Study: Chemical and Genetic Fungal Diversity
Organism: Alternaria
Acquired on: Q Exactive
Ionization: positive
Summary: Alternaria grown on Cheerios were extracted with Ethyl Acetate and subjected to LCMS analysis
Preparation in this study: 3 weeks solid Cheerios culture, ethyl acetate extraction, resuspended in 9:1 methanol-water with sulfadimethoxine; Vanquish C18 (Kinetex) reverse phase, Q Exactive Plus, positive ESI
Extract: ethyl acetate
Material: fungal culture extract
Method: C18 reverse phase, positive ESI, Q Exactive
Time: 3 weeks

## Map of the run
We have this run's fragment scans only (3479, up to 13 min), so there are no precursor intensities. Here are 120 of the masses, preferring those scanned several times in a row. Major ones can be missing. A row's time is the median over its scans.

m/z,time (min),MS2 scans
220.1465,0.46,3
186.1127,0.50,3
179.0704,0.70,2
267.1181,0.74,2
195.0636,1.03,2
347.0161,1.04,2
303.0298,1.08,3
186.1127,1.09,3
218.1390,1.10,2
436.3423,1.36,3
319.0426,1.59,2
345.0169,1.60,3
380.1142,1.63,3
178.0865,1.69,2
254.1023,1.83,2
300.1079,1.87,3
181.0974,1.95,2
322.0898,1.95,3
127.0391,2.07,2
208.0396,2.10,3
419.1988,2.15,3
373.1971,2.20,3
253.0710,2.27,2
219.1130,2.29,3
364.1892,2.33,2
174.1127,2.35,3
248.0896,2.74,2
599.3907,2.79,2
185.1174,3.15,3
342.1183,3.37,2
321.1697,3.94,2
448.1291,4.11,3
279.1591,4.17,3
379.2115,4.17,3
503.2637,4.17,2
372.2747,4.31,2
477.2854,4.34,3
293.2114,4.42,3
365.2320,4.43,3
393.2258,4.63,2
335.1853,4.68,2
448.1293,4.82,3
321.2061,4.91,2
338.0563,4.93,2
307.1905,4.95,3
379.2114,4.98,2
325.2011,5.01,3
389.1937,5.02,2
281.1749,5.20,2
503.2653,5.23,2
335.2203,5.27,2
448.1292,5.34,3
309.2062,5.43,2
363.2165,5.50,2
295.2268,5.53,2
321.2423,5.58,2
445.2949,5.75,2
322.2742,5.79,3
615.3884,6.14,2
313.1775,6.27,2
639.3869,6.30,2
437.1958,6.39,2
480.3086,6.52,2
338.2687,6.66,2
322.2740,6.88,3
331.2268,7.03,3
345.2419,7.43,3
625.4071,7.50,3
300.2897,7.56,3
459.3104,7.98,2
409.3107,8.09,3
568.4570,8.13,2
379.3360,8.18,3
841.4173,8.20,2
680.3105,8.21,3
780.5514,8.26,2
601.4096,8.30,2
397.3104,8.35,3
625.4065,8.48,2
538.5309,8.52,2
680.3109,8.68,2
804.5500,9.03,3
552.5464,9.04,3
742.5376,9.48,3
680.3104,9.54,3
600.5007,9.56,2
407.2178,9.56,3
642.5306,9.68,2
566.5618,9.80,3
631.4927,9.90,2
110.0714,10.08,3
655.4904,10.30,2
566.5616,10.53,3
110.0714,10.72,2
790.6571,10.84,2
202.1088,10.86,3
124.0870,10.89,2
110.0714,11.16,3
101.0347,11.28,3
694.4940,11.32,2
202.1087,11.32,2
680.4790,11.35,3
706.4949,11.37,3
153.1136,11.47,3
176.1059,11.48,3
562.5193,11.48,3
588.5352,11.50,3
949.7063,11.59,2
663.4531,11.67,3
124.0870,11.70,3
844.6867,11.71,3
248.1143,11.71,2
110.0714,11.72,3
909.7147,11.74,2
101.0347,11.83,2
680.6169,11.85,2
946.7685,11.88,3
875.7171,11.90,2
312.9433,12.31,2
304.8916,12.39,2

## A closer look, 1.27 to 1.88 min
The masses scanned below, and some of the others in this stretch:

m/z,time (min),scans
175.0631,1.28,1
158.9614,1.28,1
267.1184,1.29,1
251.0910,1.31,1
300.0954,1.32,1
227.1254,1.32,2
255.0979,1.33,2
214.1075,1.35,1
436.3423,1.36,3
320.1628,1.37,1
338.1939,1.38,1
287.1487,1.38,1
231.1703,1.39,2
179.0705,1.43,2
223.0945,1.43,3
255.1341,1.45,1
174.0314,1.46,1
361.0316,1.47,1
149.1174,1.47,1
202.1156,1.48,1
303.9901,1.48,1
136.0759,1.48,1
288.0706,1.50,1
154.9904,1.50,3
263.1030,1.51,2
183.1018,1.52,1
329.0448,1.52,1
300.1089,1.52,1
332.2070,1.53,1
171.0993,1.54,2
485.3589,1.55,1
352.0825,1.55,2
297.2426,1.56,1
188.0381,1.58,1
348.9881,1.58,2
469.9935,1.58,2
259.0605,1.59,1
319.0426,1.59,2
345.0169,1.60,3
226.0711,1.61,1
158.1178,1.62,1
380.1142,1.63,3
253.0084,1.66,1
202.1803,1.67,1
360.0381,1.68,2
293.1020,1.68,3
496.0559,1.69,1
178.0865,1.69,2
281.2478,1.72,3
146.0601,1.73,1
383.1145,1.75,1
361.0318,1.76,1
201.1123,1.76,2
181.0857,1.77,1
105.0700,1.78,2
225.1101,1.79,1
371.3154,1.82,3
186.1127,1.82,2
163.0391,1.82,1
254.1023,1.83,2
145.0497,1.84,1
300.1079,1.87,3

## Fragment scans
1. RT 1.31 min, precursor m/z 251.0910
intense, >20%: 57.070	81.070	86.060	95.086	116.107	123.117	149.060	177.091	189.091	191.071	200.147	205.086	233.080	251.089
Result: Neutral losses: H2O to 233.080, CH2O2 to 205.086, C2H4O2 to 191.071, C2H2O3 to 177.091. By mass alone: 116.107 C6H14NO+, 95.086 C7H11+, 86.060 C4H8NO+, 81.070 C6H9+, 57.070 C4H9+.

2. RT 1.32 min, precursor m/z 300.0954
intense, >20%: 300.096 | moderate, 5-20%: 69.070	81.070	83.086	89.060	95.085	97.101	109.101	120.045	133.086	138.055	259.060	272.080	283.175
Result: By mass alone: 138.055 C7H8NO2+, 133.086 C6H13O3+, 109.101 C8H13+, 97.101 C7H13+, 95.085 C7H11+, 89.060 C4H9O2+, 83.086 C6H11+, 81.070 C6H9+, 69.070 C5H9+. Often a marker: 133.086 (polyethylene glycol unit), 89.060 (polyethylene glycol unit); isomers are possible.

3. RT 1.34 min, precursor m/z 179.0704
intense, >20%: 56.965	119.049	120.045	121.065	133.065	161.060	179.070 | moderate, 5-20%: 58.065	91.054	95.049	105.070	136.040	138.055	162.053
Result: Ion C10H11O3+, likely [M+H]+ of C10H10O3; structure open. Confidence 0.86.
Fragment ions:
91.054 = C7H7+ (loss of C3H4O3)
95.049 = C6H7O+ (loss of C4H4O2)
105.070 = C8H9+ (loss of C2H2O3)
119.049 = C8H7O+ (loss of C2H4O2)
121.065 = C8H9O+ (loss of C2H2O2)
133.065 = C9H9O+ (loss of CH2O2)
161.060 = C10H9O2+ (loss of H2O)
179.070 = C10H11O3+ precursor

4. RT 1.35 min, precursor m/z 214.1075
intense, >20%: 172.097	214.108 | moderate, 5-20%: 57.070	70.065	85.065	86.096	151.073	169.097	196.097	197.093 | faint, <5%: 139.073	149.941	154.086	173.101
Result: Ion C10H16NO4+, likely [M+H]+ of C10H15NO4; structure open. Confidence 0.77.
Fragment ions:
57.070 = C4H9+
70.065 = C4H8N+
85.065 = C5H9O+
86.096 = C5H12N+
154.086 = C8H12NO2+ (loss of C2H4O2)
172.097 = C8H14NO3+ (loss of C2H2O)
196.097 = C10H14NO3+ (loss of H2O)
214.108 = C10H16NO4+ precursor

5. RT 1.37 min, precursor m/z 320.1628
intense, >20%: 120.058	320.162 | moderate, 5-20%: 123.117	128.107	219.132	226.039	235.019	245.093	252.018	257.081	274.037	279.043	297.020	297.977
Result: By mass alone: 128.107 C7H14NO+, 123.117 C9H15+.

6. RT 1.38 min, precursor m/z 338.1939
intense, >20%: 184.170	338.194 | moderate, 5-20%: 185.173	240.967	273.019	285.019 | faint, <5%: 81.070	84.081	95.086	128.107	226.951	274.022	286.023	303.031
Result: Ion C16H29NNaO5+, likely [M+Na]+ of C16H29NO5; structure open. This ion alone may not settle the call. Confidence 0.91.
Fragment ions:
84.081 = C5H10N+
184.170 = C11H22NO+
338.194 = C16H29NNaO5+ precursor

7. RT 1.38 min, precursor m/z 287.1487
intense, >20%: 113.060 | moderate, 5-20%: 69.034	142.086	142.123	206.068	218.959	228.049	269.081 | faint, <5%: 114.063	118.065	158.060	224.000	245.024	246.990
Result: [M+H]+ of C14H22O6; best candidate, uncertain: C=C(C)C(=O)OCCOCCOCCOC(=O)C(=C)C. A better scan would help confirm this. Confidence 0.59.
Fragment ions:
69.034 = C4H5O+
113.060 = C6H9O2+
Possible structures for C14H22O6 [M+H]+ (probability):
C=C(C)C(=O)OCCOCCOCCOC(=O)C(=C)C 0.59
something else 0.41

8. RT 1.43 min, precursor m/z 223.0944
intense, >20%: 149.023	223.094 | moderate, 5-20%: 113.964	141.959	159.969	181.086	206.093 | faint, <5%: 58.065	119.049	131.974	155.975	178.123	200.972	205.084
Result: Composition C10H16NaO4+; not identified further. This ion alone may not settle the call.

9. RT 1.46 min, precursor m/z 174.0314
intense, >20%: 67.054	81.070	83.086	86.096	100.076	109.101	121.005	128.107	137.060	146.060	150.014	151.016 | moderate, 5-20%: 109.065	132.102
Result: Ion formula probably C8H9KNO+. This ion alone may not settle the call. Much of the strong signal is not assigned to this ion.

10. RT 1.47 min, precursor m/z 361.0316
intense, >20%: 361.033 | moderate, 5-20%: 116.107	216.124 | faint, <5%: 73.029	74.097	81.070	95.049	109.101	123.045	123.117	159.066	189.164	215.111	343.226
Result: By mass alone: 159.066 C7H11O4+, 123.117 C9H15+, 116.107 C6H14NO+, 109.101 C8H13+, 95.049 C6H7O+, 81.070 C6H9+, 74.097 C4H12N+, 73.029 C3H5O2+.

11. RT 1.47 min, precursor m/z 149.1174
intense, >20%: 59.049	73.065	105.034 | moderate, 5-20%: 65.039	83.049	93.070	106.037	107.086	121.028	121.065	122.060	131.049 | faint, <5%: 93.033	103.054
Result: Ion C7H17O3+, likely [M+H]+ of C7H16O3; structure open.

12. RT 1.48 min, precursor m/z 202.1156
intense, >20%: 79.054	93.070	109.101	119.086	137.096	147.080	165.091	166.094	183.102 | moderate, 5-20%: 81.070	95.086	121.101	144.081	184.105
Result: Ion C10H17O4+, likely [M+H]+ of C10H16O4; structure open. The selected precursor is its M+1 isotope peak. Confidence 0.86.

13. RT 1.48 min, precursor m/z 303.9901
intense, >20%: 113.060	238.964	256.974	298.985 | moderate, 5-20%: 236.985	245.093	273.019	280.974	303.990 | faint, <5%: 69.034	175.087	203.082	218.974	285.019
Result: Ion formula probably C13H9Cl2NNaO2+. This ion alone may not settle the call.

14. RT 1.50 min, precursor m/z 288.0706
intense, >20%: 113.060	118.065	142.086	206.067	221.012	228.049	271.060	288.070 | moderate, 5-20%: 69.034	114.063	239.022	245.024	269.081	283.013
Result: Neutral losses: C2H4O2 to 228.049. By mass alone: 142.086 C7H12NO2+, 118.065 C8H8N+, 113.060 C6H9O2+, 69.034 C4H5O+.

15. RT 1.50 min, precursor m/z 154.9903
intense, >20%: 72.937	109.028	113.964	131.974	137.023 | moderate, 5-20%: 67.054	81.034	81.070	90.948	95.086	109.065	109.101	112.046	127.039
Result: Probably not a sample metabolite as such: iron adduct ion, FeC4H7N2O+. Confidence 0.93.

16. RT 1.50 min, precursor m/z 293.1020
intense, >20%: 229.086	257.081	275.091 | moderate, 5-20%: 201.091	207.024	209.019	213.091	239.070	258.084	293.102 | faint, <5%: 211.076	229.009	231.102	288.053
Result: Level 3: C15H16O6 | [M+H]+ | Altenuene or isomer | COc1cc(O)c2c(c1)C1=CC(O)C(O)CC1(C)OC2=O.
Fragment ions:
213.091 = C14H13O2+ (loss of CH4O4)
229.086 = C14H13O3+ (loss of CH2O2 + H2O)
231.102 = C14H15O3+ (loss of CH2O3)
239.070 = C15H11O3+ (loss of 3 H2O)
257.081 = C15H13O4+ (loss of 2 H2O)
275.091 = C15H15O5+ (loss of H2O)
293.102 = C15H17O6+ precursor

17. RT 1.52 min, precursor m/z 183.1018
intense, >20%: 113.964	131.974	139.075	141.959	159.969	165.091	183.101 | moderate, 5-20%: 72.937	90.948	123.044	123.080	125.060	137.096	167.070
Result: Ion C10H15O3+, likely [M+H]+ of C10H14O3; structure open. Much of the strong signal is not assigned to this ion.

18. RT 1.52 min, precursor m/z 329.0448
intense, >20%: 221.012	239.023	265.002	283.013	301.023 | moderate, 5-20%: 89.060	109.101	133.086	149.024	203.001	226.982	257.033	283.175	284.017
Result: By mass alone: 109.101 C8H13+, 89.060 C4H9O2+. Often a marker: 89.060 (polyethylene glycol unit); isomers are possible.

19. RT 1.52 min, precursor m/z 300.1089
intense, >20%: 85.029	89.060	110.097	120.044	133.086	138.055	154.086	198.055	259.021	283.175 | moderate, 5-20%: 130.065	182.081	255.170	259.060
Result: Ion C13H18NO7+, likely [M+H]+ of C13H17NO7; structure open. Confidence 0.98.
Fragment ions:
85.029 = C4H5O2+
89.060 = C4H9O2+
110.097 = C7H12N+
120.044 = C7H6NO+
130.065 = C9H8N+
133.086 = C6H13O3+
138.055 = C7H8NO2+
154.086 = C8H12NO2+
182.081 = C9H12NO3+
198.055 = C12H8NO2+

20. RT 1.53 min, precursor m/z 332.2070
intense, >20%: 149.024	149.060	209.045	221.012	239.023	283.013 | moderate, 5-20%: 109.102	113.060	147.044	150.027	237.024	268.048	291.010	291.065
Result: Ion formula probably C16H30NO6+. A better scan would help confirm this.

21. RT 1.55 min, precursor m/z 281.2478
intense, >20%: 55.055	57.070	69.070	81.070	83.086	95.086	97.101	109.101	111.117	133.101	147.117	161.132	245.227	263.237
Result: Composition C18H33O2+; not identified further. Confidence 1.00.
Fragment ions:
55.055 = C4H7+
57.070 = C4H9+
69.070 = C5H9+
81.070 = C6H9+
83.086 = C6H11+
95.086 = C7H11+
97.101 = C7H13+
109.101 = C8H13+
111.117 = C8H15+
133.101 = C10H13+
147.117 = C11H15+
245.227 = C18H29+ (loss of 2 H2O)
263.237 = C18H31O+ (loss of H2O)

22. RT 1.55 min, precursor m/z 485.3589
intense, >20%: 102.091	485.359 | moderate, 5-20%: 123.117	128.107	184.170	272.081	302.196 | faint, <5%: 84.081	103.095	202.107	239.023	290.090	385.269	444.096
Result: Likely CC1(C)CC(OC(=O)CCC(=O)OC2CC(C)(C)N(CCO)C(C)(C)C2)CC(C)(C)N1CCO (C26H48N2O6, [M+H]+). Confidence 0.71.
Fragment ions:
84.081 = C5H10N+ tetrahydropyridinium (piperidine type)
102.091 = C5H12NO+
123.117 = C9H15+
128.107 = C7H14NO+
184.170 = C11H22NO+
302.196 = C15H28NO5+
485.359 = C26H49N2O6+ precursor
Possible structures for C26H48N2O6 [M+H]+ (probability):
CC1(C)CC(OC(=O)CCC(=O)OC2CC(C)(C)N(CCO)C(C)(C)C2)CC(C)(C)N1CCO 0.71
CCON1C(C)(C)CC(OC(=O)CCC(=O)OC2CC(C)(C)N(OCC)C(C)(C)C2)CC1(C)C 0.04
something else 0.25

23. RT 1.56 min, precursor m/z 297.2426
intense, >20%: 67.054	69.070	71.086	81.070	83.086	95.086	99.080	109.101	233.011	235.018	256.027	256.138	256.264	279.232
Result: Composition C18H33O3+; not identified further. Confidence 1.00.
Fragment ions:
67.054 = C5H7+
69.070 = C5H9+
71.086 = C5H11+
81.070 = C6H9+
83.086 = C6H11+
95.086 = C7H11+
99.080 = C6H11O+
109.101 = C8H13+
279.232 = C18H31O2+ (loss of H2O)

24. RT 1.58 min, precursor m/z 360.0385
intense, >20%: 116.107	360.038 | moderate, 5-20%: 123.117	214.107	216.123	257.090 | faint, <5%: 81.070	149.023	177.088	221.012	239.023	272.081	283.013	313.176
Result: By mass alone: 123.117 C9H15+, 116.107 C6H14NO+, 81.070 C6H9+.

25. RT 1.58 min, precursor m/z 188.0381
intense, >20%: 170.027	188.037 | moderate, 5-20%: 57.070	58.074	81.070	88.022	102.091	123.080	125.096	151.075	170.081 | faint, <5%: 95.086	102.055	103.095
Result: Neutral losses: H2O to 170.027. By mass alone: 81.070 C6H9+, 57.070 C4H9+. Candidate ion formulas, none certain: C7H10NO3S+ 0.45.

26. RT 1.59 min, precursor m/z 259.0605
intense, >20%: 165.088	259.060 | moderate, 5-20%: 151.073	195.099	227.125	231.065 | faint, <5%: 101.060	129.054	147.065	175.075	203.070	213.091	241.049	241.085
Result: Composition C14H11O5+; not identified further. A better scan would help confirm this.

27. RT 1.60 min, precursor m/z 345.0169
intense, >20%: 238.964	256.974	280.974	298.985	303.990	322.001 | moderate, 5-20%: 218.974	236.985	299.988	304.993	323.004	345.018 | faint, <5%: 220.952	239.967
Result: Reads as inorganic or metal-containing ion. Confidence 0.80.

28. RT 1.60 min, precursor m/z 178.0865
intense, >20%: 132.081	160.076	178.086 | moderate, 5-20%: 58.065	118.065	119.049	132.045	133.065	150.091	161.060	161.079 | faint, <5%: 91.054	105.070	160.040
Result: Composition C10H12NO2+; not identified further. Confidence 1.00.
Fragment ions:
58.065 = C3H8N+
91.054 = C7H7+ (loss of C3H5NO2)
105.070 = C8H9+ (loss of C2H3NO2)
118.065 = C8H8N+ (loss of C2H4O2)
119.049 = C8H7O+ (loss of C2H5NO)
132.045 = C8H6NO+ (loss of C2H6O)
132.081 = C9H10N+ (loss of CH2O2)
133.065 = C9H9O+ (loss of CH3NO)
150.091 = C9H12NO+ (loss of CO)
160.076 = C10H10NO+ (loss of H2O)
161.060 = C10H9O2+ (loss of NH3)
178.086 = C10H12NO2+ precursor

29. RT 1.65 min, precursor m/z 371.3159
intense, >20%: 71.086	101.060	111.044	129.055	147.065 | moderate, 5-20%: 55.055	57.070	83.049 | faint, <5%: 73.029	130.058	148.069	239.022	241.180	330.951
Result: Di(2-ethylhexyl) adipate, C22H42O4, [M+H]+, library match (level 2). SMILES CCCCC(CC)COC(=O)CCCCC(=O)OCC(CC)CCCC.
Fragment ions:
55.055 = C4H7+
57.070 = C4H9+
71.086 = C5H11+
101.060 = C5H9O2+
111.044 = C6H7O2+
129.055 = C6H9O3+
147.065 = C6H11O4+
241.180 = C14H25O3+

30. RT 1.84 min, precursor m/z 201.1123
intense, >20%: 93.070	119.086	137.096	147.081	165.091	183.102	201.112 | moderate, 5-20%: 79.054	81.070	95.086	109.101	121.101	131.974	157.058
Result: Composition C10H17O4+; not identified further. Confidence 1.00.
Fragment ions:
79.054 = C6H7+
81.070 = C6H9+
93.070 = C7H9+
95.086 = C7H11+
109.101 = C8H13+ (loss of C2H4O4)
119.086 = C9H11+
137.096 = C9H13O+ (loss of CH2O2 + H2O)
147.081 = C10H11O+ (loss of 3 H2O)
165.091 = C10H13O2+ (loss of 2 H2O)
183.102 = C10H15O3+ (loss of H2O)
201.112 = C10H17O4+ precursor

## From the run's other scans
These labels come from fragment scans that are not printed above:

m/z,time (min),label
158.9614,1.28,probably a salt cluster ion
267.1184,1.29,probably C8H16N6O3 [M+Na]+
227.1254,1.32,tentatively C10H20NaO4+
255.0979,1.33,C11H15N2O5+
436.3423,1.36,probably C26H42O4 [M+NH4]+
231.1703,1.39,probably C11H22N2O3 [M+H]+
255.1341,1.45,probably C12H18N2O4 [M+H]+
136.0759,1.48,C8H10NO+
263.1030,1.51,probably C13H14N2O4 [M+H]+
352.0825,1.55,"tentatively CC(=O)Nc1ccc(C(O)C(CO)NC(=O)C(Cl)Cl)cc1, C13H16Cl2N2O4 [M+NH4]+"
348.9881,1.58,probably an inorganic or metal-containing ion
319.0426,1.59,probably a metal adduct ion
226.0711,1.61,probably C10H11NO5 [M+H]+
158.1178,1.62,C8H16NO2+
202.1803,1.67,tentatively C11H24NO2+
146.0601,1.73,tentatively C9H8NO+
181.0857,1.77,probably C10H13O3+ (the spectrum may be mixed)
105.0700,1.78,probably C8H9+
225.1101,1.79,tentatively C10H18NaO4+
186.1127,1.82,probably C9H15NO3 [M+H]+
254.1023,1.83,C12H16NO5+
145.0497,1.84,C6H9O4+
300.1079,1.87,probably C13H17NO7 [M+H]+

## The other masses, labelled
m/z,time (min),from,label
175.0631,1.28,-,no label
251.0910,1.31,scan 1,no label
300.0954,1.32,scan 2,no label
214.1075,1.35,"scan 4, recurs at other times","probably C10H15NO4 [M+H]+ (perhaps background, or a peak's tail)"
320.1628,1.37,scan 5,no label
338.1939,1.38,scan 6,probably C16H29NO5 [M+Na]+
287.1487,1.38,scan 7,"tentatively C=C(C)C(=O)OCCOCCOCCOC(=O)C(=C)C, C14H22O6 [M+H]+, usually a lab contaminant"
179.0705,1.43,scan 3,probably C10H10O3 [M+H]+
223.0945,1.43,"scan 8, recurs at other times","probably C10H16NaO4+ (perhaps background, or a peak's tail)"
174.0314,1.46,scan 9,tentatively C8H9KNO+ (the spectrum may be mixed)
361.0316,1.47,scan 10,no label
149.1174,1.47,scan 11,probably C7H16O3 [M+H]+
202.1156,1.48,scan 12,perhaps an isotope peak of C10H17O4+
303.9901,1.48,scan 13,tentatively C13H9Cl2NNaO2+
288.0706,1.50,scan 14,no label
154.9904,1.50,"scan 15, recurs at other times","probably an iron adduct ion (perhaps background, or a peak's tail)"
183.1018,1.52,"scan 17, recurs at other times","probably C10H14O3 [M+H]+ (the spectrum may be mixed) (perhaps background, or a peak's tail)"
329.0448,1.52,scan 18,no label
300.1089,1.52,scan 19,probably C13H17NO7 [M+H]+
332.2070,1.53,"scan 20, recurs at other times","tentatively C16H30NO6+ (perhaps background, or a peak's tail)"
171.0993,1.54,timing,probably [M+Na]+ of the molecule that gives 149.1174 (C7H16O3)
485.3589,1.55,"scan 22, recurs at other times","likely CC1(C)CC(OC(=O)CCC(=O)OC2CC(C)(C)N(CCO)C(C)(C)C2)CC(C)(C)N1CCO, C26H48N2O6 [M+H]+, usually a lab contaminant (perhaps background, or a peak's tail)"
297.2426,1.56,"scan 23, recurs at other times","C18H33O3+ (perhaps background, or a peak's tail)"
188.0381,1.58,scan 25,no label
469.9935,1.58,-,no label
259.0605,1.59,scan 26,probably C14H11O5+
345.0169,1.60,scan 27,probably an inorganic or metal-containing ion
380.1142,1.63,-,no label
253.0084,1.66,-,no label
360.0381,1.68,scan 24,no label
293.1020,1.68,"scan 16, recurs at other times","tentatively Altenuene or an isomer, C15H16O6 [M+H]+ (perhaps background, or a peak's tail)"
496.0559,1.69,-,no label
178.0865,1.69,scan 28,C10H12NO2+
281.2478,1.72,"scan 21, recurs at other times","C18H33O2+ (perhaps background, or a peak's tail)"
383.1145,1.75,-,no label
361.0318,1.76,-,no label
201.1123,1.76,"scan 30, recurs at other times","C10H17O4+ (perhaps background, or a peak's tail)"
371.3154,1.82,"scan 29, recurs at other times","putatively Di(2-ethylhexyl) adipate, C22H42O4 [M+H]+, usually a lab contaminant (perhaps background, or a peak's tail)"
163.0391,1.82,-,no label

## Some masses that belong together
- At 1.47 min, 2 masses probably come from one molecule, C7H16O3: 149.1174 [M+H]+ and 171.0993 [M+Na]+.